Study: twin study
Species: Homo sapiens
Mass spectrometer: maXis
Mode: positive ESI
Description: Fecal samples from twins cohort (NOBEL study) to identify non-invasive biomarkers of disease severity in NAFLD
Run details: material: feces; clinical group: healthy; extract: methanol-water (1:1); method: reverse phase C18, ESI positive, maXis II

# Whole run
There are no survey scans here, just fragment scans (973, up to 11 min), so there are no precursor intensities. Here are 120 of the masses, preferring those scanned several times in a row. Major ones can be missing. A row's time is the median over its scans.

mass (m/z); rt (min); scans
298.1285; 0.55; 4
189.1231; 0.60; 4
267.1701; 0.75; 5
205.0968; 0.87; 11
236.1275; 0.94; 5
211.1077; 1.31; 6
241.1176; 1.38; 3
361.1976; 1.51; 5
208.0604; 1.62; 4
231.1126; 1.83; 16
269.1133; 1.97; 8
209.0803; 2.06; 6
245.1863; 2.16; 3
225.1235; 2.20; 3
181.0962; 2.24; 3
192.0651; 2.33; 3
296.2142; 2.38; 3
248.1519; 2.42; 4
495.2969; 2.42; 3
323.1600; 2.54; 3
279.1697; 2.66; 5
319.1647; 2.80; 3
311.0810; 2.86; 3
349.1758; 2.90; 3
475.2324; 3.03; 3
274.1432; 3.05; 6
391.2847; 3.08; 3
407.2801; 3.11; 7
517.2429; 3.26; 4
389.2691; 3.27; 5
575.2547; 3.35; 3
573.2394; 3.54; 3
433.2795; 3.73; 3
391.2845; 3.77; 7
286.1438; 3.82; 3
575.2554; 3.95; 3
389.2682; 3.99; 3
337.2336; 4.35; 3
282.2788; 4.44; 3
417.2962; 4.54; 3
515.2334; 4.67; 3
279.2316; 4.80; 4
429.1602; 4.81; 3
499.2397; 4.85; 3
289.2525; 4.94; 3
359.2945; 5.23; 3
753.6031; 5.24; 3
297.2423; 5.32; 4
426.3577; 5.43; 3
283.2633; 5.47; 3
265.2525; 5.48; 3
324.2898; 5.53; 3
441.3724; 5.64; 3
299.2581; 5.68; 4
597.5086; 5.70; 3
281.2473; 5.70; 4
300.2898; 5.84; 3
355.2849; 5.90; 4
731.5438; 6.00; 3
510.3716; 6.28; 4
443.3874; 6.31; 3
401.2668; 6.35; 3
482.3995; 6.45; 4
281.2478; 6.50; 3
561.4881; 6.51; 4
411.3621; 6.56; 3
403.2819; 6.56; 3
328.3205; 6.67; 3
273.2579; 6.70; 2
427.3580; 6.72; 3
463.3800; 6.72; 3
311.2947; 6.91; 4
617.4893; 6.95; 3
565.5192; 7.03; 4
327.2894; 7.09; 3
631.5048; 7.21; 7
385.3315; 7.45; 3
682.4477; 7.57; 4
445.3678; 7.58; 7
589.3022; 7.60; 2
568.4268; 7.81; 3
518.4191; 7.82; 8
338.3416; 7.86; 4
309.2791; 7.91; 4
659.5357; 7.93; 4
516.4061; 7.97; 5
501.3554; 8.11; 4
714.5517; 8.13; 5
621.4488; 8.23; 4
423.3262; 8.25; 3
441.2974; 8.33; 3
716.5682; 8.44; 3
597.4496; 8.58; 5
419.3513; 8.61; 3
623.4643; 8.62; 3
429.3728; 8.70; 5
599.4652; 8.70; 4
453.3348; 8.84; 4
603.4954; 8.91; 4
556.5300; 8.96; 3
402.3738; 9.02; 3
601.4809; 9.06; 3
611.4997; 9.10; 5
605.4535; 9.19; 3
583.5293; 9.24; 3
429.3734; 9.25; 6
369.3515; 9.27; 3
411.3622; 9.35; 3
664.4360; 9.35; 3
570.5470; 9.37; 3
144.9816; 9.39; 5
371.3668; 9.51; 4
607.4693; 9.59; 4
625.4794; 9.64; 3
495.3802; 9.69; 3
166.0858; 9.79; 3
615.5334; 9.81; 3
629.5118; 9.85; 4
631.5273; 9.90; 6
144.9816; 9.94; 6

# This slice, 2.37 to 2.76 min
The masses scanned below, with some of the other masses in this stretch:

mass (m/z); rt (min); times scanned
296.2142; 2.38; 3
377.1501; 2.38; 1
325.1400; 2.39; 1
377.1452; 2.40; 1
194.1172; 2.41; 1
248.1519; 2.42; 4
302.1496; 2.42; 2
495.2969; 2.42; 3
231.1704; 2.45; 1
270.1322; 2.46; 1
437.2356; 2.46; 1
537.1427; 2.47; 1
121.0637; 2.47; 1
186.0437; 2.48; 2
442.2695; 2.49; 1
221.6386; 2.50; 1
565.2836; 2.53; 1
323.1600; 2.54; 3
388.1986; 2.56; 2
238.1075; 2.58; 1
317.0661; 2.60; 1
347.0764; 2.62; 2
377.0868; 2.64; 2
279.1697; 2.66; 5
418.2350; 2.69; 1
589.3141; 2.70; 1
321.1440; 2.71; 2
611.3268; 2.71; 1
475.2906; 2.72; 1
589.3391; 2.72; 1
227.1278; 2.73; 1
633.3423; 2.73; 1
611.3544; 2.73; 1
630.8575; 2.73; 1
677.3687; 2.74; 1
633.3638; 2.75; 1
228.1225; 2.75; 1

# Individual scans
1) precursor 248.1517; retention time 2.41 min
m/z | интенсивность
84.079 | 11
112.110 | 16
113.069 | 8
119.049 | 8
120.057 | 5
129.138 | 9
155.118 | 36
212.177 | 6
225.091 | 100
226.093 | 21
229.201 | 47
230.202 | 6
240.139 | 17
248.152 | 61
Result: Fragments with one fitting formula: 155.118 C8H15N2O+, 129.138 C7H17N2+.

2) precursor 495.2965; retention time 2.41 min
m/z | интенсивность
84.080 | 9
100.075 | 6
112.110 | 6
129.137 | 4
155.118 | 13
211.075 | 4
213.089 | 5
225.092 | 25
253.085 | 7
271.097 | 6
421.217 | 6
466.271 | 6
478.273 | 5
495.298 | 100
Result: Fragments with one fitting formula: 84.080 C5H10N+. Possible markers: 84.080 (lysine or pipecolate immonium).

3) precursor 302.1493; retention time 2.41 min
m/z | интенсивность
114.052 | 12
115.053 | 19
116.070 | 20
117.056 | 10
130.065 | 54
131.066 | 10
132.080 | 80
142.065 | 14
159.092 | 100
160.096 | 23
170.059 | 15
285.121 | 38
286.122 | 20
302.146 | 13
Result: Peaks explained: 159.092 C10H11N2+, 132.080 C9H10N+, 130.065 C9H8N+. Likely trp-pro, NC(Cc1c[nH]c2ccccc12)C(=O)N1CCCC1C(=O)O or a close isomer (C16H19N3O3, [M+H]+). Estimated probability 0.78. Likely class: Carboxylic acids and derivatives.

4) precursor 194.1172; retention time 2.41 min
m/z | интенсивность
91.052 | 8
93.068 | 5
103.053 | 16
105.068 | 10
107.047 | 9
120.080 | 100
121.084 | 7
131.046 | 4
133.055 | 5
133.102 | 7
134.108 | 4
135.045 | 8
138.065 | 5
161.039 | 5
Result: Likely Ethyl L-phenylalanate, CCOC(=O)C(N)Cc1ccccc1 (C11H15NO2, [M+H]+). Estimated probability 0.76. Likely class: Carboxylic acids and derivatives. This scan alone may not settle the call.
Ranked candidates for C11H15NO2 [M+H]+: Ethyl L-phenylalanate, CCOC(=O)C(N)Cc1ccccc1 76%; other 24%

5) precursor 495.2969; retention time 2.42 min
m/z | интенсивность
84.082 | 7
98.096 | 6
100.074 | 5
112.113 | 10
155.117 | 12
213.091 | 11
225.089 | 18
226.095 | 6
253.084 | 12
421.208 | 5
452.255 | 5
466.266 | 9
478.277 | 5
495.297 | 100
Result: Ion C28H39N4O4+, likely [M+H]+ of C28H38N4O4; structure open. This scan alone may not settle the call. Estimated probability 0.87.
Ranked candidates for C28H38N4O4 [M+H]+: O=C1CC2NCCCNCCCCN(CCCN1)C(=O)CCc1ccc(O)c(c1)Oc1ccc2cc1 (in silico) 14%; other 86%

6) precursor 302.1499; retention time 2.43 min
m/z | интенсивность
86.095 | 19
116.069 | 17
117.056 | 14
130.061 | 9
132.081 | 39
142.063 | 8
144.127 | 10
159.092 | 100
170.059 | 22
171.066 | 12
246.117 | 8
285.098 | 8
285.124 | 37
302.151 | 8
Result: Fragment formulas: 170.059 C11H8NO+, 159.092 C10H11N2+, 132.081 C9H10N+. Tentatively trp-pro, NC(Cc1c[nH]c2ccccc12)C(=O)N1CCCC1C(=O)O or a related isomer (C16H19N3O3, [M+H]+). Estimated probability 0.59. Likely class: Carboxylic acids and derivatives.
Ranked candidates for C16H19N3O3 [M+H]+: trp-pro, NC(Cc1c[nH]c2ccccc12)C(=O)N1CCCC1C(=O)O 45%; other 55%

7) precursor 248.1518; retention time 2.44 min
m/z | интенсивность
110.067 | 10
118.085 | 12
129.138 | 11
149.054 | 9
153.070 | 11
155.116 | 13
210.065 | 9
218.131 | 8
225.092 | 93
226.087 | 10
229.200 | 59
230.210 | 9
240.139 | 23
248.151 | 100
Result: Fragments with one fitting formula: 129.138 C7H17N2+.

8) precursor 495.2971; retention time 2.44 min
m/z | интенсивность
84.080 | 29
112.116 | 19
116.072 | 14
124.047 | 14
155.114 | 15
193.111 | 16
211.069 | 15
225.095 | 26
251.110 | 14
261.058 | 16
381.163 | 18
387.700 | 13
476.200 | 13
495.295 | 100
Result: Composition C28H39N4O4+; not identified further. This scan alone may not settle the call.

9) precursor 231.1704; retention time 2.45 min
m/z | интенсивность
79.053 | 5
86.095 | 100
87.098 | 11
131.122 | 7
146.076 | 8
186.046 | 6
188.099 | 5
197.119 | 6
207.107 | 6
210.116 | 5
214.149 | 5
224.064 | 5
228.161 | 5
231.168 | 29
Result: Ion C11H23N2O3+, likely [M+H]+ of C11H22N2O3; structure open. Estimated probability 0.92. Likely class: Carboxylic acids and derivatives. This scan alone may not settle the call.

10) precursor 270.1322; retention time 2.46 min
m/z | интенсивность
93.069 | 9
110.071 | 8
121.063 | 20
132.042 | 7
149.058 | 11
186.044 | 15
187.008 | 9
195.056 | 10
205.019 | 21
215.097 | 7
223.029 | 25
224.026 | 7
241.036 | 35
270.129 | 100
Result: Best ion formula, uncertain: C11H21NNaO5+. Another ion of the same compound would help confirm this.

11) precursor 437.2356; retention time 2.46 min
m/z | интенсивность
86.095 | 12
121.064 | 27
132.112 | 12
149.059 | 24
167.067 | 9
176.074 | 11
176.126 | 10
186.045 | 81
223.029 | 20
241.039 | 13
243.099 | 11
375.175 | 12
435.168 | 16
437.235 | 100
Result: Fragments with one fitting formula: 121.064 C8H9O+.

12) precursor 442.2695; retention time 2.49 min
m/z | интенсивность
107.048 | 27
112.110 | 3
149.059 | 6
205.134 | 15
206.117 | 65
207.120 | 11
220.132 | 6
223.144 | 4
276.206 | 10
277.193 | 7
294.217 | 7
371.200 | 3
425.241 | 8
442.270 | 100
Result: Ion C25H36N3O4+, likely [M+H]+ of C25H35N3O4; structure open. Estimated probability 0.86. Likely class: Phenols.
Ranked candidates for C25H35N3O4 [M+H]+: NCCCCN(CCCNC(=O)CCc1ccc(O)cc1)C(=O)CCc1ccc(O)cc1 (in silico) 11%; O=C(CCc1ccc(O)cc1)NCCCCNCCCNC(=O)CCc1ccc(O)cc1 (in silico) 5%; other 84%

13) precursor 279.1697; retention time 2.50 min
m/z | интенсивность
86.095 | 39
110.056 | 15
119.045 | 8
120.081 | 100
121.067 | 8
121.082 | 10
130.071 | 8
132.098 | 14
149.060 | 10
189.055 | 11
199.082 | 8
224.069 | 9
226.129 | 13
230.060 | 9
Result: Tentatively Phenylalanylisoleucine, CCC(C)C(NC(=O)C(N)Cc1ccccc1)C(=O)O or a related isomer (C15H22N2O3, [M+H]+). Estimated probability 0.59. Likely class: Carboxylic acids and derivatives.

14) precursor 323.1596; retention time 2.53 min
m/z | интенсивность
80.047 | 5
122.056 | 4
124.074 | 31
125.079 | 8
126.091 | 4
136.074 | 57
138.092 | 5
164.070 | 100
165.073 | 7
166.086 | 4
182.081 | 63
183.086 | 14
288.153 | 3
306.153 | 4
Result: Ion C16H23N2O5+, likely [M+H]+ of C16H22N2O5; structure open. This scan alone may not settle the call. Estimated probability 0.74.

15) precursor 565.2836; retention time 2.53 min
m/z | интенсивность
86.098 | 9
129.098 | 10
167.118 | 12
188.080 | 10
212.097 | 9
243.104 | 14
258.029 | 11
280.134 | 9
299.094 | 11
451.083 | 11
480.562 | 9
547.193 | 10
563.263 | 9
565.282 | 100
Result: Best ion formula, uncertain: C24H46NaO13+. Another ion of the same compound would help confirm this.

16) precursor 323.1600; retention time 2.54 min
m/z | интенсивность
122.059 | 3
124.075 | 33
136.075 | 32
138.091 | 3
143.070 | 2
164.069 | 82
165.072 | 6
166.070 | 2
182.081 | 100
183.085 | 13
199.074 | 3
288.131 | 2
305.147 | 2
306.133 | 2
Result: Assigned ions: 182.081 C9H12NO3+, 164.069 C9H10NO2+, 136.075 C8H10NO+, 124.075 C7H10NO+. Best ion formula, uncertain: C16H23N2O5+. Estimated probability 0.51.

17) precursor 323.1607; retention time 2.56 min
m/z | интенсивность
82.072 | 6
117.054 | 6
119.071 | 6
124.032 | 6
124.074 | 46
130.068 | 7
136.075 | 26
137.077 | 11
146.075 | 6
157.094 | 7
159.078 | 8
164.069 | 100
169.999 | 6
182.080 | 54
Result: Ion C16H23N2O5+, likely [M+H]+ of C16H22N2O5; structure open. This scan alone may not settle the call. Estimated probability 0.73.

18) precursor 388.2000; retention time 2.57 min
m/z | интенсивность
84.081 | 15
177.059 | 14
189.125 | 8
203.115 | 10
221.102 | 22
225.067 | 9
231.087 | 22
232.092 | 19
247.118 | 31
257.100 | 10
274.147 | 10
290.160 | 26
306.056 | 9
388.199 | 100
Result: Not annotated.

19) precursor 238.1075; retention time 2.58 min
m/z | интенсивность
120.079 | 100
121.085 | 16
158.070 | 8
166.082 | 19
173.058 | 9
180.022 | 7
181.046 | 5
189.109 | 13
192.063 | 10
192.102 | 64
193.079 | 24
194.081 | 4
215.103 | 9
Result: Composition C12H16NO4+; not identified further. This scan alone may not settle the call.

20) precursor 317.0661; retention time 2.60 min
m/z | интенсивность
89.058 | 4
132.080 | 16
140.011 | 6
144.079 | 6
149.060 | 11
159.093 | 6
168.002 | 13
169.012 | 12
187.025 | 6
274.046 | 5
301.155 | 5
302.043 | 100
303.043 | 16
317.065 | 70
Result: Composition C16H13O7+; not identified further.

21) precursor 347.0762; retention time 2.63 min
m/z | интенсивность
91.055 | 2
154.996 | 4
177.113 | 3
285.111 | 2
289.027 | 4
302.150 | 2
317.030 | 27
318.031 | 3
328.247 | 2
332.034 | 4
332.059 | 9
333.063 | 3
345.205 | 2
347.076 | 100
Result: Ion C17H15O8+, likely [M+H]+ of C17H14O8; structure open.

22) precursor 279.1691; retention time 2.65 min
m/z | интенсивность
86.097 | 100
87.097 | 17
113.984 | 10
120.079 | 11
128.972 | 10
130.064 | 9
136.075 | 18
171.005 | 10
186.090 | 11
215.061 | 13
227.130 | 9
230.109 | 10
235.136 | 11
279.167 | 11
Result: Ion C15H23N2O3+, likely [M+H]+ of C15H22N2O3; structure open. This scan alone may not settle the call. Estimated probability 0.84.
Ranked candidates for C15H22N2O3 [M+H]+: tolycaine, CCN(CC)CC(=O)Nc1c(C)cccc1C(=O)OC 28%; H-Leu-Phe-OH, CC(C)CC(N)C(=O)NC(Cc1ccccc1)C(=O)O 11%; H-Ile-Phe, CCC(C)C(N)C(=O)NC(Cc1ccccc1)C(=O)O 5%; other 56%

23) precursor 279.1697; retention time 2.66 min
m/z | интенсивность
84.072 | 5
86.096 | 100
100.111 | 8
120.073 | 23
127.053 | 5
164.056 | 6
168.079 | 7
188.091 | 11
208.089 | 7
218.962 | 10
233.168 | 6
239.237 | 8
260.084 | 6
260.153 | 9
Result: Fragment formulas: 127.053 C10H7+, 100.111 C6H14N+, 86.096 C5H12N+. Ion C15H23N2O3+, likely [M+H]+ of C15H22N2O3; structure open. Estimated probability 0.77.
Ranked candidates for C15H22N2O3 [M+H]+: tolycaine, CCN(CC)CC(=O)Nc1c(C)cccc1C(=O)OC 32%; other 68%

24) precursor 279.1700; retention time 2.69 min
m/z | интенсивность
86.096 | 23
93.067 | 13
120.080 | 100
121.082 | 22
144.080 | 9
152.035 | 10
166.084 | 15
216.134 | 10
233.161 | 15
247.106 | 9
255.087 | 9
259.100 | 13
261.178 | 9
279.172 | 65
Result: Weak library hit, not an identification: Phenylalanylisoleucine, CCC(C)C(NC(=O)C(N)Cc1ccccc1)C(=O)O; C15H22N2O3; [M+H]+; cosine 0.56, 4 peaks. Ranked ion formulas (unconfirmed): C15H23N2O3+, score 0.21. Fragments with one fitting formula: 144.080 C10H10N+, 120.080 C8H10N+, 86.096 C5H12N+. Possible markers: 120.080 (phenylalanine immonium), 86.096 (leucine or isoleucine immonium).

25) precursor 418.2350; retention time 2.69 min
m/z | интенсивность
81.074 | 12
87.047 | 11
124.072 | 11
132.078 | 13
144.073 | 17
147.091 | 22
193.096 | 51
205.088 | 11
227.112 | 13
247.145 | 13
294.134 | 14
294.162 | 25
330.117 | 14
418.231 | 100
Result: Best ion formula, uncertain: C22H32N3O5+. This scan alone may not settle the call.

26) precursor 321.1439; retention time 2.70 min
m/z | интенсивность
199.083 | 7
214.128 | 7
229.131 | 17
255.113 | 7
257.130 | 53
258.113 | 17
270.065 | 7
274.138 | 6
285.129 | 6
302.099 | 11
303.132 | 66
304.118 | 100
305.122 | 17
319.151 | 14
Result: Best ion formula, uncertain: C16H21N2O5+.

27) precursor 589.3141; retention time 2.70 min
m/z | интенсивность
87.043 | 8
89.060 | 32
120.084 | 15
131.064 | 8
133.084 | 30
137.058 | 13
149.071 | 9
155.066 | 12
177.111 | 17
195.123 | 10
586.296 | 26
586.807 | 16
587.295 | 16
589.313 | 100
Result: Fragments with one fitting formula: 89.060 C4H9O2+, 87.043 C4H7O2+. Possible markers: 89.060 (polyethylene glycol unit).

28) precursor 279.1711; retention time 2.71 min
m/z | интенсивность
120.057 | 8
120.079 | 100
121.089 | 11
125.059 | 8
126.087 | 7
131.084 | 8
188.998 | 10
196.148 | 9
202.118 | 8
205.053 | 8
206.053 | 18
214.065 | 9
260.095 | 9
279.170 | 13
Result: Ion C15H23N2O3+, likely [M+H]+ of C15H22N2O3; structure open. Estimated probability 0.91. Likely class: Carboxylic acids and derivatives. This scan alone may not settle the call.

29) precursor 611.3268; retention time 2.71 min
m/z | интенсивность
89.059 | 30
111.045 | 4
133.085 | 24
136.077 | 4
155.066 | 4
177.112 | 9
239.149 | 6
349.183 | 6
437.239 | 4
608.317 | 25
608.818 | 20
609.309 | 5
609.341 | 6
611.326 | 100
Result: Fragments with one fitting formula: 133.085 C6H13O3+, 89.059 C4H9O2+. Possible markers: 133.085 (polyethylene glycol unit), 89.059 (polyethylene glycol unit).

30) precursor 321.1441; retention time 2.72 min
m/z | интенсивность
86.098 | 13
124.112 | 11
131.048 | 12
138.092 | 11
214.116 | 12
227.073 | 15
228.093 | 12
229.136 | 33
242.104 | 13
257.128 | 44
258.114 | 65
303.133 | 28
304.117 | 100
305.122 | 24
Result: Assigned ions: 304.117 C16H18NO5+, 303.133 C16H19N2O4+, 257.128 C15H17N2O2+, 131.048 C9H7O+. Best ion formula, uncertain: C16H21N2O5+.

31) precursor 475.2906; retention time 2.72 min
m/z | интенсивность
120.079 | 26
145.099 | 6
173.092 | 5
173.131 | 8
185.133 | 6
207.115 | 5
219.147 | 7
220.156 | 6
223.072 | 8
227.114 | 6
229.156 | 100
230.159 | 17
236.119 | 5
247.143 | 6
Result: Best ion formula, uncertain: C25H39N4O5+. Estimated probability 0.56.

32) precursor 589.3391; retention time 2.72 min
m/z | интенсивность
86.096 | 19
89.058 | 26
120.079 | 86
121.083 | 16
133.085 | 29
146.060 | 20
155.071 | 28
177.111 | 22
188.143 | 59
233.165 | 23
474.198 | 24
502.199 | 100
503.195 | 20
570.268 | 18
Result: Fragments with one fitting formula: 86.096 C5H12N+. Possible markers: 86.096 (leucine or isoleucine immonium).

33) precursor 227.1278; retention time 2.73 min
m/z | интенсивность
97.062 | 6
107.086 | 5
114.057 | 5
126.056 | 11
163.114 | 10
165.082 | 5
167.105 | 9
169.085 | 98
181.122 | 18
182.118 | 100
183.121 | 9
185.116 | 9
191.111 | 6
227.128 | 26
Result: Best ion formula, uncertain: C12H19O4+.

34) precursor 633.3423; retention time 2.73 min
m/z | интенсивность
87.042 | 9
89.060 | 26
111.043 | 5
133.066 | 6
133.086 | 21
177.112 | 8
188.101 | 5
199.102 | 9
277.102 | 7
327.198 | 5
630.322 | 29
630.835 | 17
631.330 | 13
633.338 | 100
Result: Fragments with one fitting formula: 133.086 C6H13O3+, 111.043 C6H7O2+. Possible markers: 133.086 (polyethylene glycol unit).

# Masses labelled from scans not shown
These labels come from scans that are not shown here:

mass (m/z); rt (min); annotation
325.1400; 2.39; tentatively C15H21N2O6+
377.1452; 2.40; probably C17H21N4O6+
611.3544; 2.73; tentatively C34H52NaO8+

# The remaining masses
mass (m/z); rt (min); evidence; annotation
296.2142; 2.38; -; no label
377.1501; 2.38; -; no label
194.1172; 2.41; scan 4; likely Ethyl L-phenylalanate, C11H15NO2 [M+H]+
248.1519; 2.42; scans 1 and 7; no label
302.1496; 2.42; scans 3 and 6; likely trp-pro or an isomer, C16H19N3O3 [M+H]+
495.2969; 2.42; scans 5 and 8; probably C28H38N4O4 [M+H]+
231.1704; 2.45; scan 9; probably C11H22N2O3 [M+H]+
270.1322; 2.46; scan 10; tentatively C11H21NNaO5+
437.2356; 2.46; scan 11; no label
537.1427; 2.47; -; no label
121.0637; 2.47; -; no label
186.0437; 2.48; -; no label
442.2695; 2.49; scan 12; probably C25H35N3O4 [M+H]+
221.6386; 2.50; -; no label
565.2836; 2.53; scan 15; tentatively C24H46NaO13+
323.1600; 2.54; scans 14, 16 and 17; probably C16H22N2O5 [M+H]+
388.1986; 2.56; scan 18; no label
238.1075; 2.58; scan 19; probably C12H16NO4+
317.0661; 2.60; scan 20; probably C16H13O7+
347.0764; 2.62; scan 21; probably C17H14O8 [M+H]+
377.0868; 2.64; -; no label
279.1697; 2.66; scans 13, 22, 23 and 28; tentatively Phenylalanylisoleucine or an isomer, C15H22N2O3 [M+H]+
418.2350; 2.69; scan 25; tentatively C22H32N3O5+
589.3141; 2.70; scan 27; no label
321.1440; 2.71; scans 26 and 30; tentatively C16H21N2O5+
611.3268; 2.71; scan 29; no label
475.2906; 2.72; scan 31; tentatively C25H39N4O5+
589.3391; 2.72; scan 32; no label
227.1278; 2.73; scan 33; tentatively C12H19O4+
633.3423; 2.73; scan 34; no label
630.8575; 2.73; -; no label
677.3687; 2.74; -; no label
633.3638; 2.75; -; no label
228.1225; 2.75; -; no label